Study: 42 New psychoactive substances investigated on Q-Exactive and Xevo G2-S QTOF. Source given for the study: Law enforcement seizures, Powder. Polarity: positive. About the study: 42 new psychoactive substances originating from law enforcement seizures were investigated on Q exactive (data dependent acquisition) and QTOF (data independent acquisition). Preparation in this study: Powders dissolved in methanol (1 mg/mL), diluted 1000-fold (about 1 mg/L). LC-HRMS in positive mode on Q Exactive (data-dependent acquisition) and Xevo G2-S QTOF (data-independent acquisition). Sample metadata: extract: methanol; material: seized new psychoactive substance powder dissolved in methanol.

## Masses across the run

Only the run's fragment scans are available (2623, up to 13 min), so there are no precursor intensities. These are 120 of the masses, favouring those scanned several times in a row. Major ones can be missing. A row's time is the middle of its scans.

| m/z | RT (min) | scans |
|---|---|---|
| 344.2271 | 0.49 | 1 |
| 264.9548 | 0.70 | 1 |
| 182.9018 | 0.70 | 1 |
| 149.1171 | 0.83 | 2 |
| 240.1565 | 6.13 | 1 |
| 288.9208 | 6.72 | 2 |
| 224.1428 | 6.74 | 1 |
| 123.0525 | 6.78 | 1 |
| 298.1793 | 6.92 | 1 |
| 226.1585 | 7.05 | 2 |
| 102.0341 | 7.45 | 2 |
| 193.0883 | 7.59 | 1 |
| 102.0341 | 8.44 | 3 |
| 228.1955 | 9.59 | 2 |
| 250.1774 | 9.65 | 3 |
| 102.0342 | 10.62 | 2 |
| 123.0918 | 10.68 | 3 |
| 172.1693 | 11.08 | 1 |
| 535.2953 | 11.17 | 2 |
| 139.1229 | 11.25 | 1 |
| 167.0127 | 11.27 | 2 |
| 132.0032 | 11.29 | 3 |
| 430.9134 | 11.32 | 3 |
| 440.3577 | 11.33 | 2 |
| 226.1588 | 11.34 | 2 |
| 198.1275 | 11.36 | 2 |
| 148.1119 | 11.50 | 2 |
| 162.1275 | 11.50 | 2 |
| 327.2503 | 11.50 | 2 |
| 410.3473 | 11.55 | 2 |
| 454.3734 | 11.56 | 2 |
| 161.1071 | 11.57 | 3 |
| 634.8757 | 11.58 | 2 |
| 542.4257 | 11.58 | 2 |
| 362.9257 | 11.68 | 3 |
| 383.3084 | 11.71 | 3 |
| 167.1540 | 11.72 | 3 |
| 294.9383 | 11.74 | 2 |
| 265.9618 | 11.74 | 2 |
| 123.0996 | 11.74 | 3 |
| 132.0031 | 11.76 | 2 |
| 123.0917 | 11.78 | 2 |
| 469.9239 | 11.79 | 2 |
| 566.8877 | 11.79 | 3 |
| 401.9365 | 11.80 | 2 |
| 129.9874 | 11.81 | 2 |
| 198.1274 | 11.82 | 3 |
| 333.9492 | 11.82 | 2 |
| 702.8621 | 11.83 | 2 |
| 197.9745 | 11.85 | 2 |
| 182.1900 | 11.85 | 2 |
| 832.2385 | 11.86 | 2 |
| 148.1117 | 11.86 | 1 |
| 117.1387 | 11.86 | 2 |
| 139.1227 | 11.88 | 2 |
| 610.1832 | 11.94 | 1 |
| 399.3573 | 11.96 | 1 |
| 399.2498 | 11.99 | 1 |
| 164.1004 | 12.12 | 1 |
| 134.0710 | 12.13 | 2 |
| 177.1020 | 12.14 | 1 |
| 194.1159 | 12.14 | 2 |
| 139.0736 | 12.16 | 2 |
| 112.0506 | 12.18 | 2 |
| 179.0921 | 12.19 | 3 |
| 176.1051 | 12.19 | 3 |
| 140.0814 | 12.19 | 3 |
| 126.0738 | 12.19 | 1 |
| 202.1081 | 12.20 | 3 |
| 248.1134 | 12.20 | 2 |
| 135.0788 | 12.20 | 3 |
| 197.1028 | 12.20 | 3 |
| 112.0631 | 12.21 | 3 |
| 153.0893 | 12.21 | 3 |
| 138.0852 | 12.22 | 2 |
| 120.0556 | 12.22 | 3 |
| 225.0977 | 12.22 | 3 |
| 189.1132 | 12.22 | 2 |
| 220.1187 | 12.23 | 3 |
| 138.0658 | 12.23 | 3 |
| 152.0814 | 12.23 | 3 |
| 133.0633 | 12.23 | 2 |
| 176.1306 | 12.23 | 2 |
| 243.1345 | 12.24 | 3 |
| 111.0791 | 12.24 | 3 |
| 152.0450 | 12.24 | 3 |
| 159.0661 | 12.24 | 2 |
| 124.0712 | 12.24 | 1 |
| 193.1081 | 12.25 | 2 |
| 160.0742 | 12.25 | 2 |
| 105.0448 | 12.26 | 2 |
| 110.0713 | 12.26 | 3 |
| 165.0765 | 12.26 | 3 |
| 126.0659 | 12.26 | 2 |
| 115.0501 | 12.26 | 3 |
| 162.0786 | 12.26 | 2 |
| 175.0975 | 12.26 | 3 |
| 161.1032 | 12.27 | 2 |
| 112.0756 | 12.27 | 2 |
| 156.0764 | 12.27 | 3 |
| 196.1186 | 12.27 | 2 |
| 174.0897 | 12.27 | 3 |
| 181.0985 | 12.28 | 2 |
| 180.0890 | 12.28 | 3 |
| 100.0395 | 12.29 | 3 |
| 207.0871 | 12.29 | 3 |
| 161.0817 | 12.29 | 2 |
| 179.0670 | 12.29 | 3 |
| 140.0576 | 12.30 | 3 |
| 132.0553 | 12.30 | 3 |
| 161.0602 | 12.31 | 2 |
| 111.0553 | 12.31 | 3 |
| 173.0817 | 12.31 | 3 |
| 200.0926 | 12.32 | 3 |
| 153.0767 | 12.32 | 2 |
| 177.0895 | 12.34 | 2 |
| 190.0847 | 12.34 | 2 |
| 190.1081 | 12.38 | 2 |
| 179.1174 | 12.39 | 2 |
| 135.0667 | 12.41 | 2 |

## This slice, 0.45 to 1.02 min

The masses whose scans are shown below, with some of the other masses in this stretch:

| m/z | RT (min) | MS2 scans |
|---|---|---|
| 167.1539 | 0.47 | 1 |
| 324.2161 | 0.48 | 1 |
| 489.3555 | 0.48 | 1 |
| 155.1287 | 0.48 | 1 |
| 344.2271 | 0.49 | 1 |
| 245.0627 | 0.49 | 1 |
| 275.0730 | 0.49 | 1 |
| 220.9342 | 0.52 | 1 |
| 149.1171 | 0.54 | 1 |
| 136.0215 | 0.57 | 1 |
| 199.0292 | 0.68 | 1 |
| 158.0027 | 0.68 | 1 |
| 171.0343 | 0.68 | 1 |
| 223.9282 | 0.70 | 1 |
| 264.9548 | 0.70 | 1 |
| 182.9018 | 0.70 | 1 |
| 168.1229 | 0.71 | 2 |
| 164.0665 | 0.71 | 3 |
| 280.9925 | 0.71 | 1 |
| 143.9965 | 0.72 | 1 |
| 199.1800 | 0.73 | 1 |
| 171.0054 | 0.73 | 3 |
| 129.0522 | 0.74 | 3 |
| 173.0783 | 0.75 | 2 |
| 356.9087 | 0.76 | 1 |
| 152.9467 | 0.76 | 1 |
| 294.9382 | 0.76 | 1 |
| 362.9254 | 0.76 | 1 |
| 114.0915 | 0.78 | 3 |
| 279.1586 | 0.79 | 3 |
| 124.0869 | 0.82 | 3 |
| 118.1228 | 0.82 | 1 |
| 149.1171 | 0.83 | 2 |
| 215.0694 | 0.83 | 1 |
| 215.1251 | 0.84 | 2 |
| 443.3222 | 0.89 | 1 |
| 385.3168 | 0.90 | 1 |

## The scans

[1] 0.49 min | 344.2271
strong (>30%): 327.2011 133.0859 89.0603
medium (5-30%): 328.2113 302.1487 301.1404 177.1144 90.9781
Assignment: C14H30O8, seen as [M+NH4]+; assigned to heptaethylene glycol, OCCOCCOCCOCCOCCOCCOCCO.
Chance of each structure for C14H30O8 [M+NH4]+: heptaethylene glycol, OCCOCCOCCOCCOCCOCCOCCO: 0.93 | something else: 0.07
Peaks: 89.0603 = C4H9O2+ from *CCOCCO | 133.0859 = C6H13O3+ from *CCOCCOCCO | 177.1144 = C8H17O4+ from *CCOCCOCCOCCO | 327.2011 = C14H31O8+ (NH3 lost)

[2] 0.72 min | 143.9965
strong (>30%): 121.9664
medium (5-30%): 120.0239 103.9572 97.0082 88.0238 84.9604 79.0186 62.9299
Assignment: Reads as inorganic or metal-containing ion. This scan alone may not settle the call.

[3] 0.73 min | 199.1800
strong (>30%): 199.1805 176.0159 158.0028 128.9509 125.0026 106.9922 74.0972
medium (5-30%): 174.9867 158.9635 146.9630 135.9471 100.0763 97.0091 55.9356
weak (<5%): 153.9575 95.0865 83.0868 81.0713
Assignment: Composition C11H23N2O+; not identified further. This scan alone may not settle the call. Some main peaks are unassigned, so the spectrum may be mixed.

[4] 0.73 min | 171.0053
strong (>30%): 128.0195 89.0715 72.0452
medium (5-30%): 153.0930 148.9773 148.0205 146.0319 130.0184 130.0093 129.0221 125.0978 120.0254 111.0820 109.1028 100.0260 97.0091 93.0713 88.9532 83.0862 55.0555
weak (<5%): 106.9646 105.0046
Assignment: Unassigned.

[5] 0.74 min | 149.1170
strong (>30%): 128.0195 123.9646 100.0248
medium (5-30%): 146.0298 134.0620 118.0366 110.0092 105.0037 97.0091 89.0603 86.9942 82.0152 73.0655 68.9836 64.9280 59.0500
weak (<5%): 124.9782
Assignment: C7H17O3+; most likely C7H16O3 as [M+H]+. No structure assigned. Some main peaks are unassigned, so the spectrum may be mixed.

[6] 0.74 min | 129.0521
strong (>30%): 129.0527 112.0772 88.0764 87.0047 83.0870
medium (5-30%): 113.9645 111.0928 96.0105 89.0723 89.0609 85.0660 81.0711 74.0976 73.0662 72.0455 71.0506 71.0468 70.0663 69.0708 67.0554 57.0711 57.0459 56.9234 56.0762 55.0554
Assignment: Ion formula probably C4H10NaO3+. This spectrum alone may not be enough to confirm it.

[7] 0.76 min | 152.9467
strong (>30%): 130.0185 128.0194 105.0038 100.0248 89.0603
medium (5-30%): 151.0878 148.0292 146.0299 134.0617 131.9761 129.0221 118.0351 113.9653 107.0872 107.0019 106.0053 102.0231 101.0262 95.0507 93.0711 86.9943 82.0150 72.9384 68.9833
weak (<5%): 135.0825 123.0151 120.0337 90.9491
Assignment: No annotation.

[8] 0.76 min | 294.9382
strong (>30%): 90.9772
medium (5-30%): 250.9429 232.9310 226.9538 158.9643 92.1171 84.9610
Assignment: Reads as salt cluster ion.

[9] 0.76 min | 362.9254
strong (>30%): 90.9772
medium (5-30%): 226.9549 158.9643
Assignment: Reads as salt cluster ion.

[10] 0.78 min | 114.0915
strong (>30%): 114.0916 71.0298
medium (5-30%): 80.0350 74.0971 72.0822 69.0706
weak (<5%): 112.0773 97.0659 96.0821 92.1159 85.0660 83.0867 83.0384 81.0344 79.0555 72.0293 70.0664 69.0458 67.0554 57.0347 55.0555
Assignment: C6H12NO+; most likely C6H11NO as [M+H]+. No structure assigned.

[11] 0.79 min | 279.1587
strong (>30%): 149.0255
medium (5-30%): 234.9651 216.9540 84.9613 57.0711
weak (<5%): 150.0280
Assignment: Composition C16H23O4+; not identified further. This scan alone may not settle the call. Some main peaks are unassigned, so the spectrum may be mixed.

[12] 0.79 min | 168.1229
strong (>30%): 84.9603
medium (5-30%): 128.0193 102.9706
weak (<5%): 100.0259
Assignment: Composition C6H18NO4+; not identified further. Some main peaks are unassigned, so the spectrum may be mixed.

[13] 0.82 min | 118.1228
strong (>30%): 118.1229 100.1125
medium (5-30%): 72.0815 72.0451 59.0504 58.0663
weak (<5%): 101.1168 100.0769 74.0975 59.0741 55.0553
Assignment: Tentatively N,N-Diethylethanolamine, CCN(CC)CCO (C6H15NO, [M+H]+). Class: Organonitrogen compounds.
Chance of each structure for C6H15NO [M+H]+: N,N-Diethylethanolamine, CCN(CC)CCO: 0.58 | 3-(propylamino)propan-1-ol, CCCNCCCO: 0.06 | something else: 0.36
Peaks: 55.0553 = C4H7+ | 58.0663 = C3H8N+ (C3H8O lost) | 59.0504 = C3H7O+ (C3H9N lost) | 72.0815 = C4H10N+ (C2H6O lost) | 74.0975 = C4H12N+ (C2H4O lost) | 100.1125 = C6H14N+ (H2O lost) | 118.1229 = precursor

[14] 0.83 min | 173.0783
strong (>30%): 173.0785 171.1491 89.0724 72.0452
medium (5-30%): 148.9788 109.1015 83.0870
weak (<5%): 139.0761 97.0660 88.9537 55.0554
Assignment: Composition C6H14NaO4+; not identified further. This ion alone may not settle the call. Some main peaks are unassigned, so the spectrum may be mixed.

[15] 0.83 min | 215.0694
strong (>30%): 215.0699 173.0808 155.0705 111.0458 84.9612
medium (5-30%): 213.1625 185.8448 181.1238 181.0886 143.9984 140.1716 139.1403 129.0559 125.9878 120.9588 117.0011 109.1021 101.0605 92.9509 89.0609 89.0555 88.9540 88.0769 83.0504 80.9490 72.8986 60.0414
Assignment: By mass alone: 111.0458 C6H7O2+, 89.0609 C4H9O2+, 88.0769 C4H10NO+.

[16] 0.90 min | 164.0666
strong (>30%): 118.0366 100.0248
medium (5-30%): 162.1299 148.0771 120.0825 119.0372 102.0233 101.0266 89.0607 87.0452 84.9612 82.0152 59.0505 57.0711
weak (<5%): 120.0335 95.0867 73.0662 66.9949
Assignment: Unassigned.

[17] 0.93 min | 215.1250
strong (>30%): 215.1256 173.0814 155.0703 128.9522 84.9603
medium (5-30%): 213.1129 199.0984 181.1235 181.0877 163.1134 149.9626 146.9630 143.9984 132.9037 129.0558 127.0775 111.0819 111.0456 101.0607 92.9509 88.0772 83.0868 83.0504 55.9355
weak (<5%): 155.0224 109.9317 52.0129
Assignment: Not annotated.

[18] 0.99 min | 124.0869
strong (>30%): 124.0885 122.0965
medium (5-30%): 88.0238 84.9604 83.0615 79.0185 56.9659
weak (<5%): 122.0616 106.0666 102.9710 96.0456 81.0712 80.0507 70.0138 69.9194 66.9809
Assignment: Ion formula probably C6H10N3+.

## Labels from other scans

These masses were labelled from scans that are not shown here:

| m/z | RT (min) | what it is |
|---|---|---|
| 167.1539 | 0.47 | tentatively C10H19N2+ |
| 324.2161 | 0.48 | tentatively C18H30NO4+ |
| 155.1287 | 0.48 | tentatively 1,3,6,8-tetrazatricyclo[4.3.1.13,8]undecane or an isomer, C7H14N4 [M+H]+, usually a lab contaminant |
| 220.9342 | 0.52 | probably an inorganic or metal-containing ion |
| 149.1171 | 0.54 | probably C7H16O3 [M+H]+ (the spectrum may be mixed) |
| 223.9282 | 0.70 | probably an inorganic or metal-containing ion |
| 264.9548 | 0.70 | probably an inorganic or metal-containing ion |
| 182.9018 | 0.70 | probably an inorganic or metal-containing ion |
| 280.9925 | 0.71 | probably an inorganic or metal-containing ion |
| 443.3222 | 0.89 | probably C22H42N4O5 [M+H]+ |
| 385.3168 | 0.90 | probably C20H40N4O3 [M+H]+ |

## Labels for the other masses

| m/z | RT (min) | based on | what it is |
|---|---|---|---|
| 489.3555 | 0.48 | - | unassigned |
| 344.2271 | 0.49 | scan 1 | heptaethylene glycol, C14H30O8 [M+NH4]+, usually a lab contaminant |
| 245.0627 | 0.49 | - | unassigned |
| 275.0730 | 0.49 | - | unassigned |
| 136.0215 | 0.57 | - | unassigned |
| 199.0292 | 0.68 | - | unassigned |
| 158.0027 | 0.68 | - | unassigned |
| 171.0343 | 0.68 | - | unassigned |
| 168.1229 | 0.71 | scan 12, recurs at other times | probably C6H18NO4+ (the spectrum may be mixed) (perhaps background, or a peak's tail) |
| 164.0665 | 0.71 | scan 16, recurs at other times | unassigned (perhaps background, or a peak's tail) |
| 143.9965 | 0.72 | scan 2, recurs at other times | probably an inorganic or metal-containing ion (perhaps background, or a peak's tail) |
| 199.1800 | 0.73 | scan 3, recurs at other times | probably C11H23N2O+ (the spectrum may be mixed) (perhaps background, or a peak's tail) |
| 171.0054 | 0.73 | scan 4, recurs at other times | unassigned (perhaps background, or a peak's tail) |
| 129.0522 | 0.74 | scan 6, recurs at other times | tentatively C4H10NaO3+ (perhaps background, or a peak's tail) |
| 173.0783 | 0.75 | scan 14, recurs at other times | probably C6H14NaO4+ (the spectrum may be mixed) (perhaps background, or a peak's tail) |
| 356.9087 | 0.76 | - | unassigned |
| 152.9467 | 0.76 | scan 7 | unassigned |
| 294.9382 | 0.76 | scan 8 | probably a salt cluster ion |
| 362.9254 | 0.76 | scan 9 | probably a salt cluster ion |
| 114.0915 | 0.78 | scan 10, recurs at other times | probably C6H11NO [M+H]+ (perhaps background, or a peak's tail) |
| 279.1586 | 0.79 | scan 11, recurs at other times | probably C16H23O4+ (the spectrum may be mixed) (perhaps background, or a peak's tail) |
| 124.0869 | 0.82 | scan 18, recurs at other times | tentatively C6H10N3+ (perhaps background, or a peak's tail) |
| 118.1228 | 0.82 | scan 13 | tentatively N,N-Diethylethanolamine, C6H15NO [M+H]+, usually a lab contaminant |
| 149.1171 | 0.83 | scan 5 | probably C7H16O3 [M+H]+ (the spectrum may be mixed) |
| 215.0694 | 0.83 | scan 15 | unassigned |
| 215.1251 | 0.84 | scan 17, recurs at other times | unassigned (perhaps background, or a peak's tail) |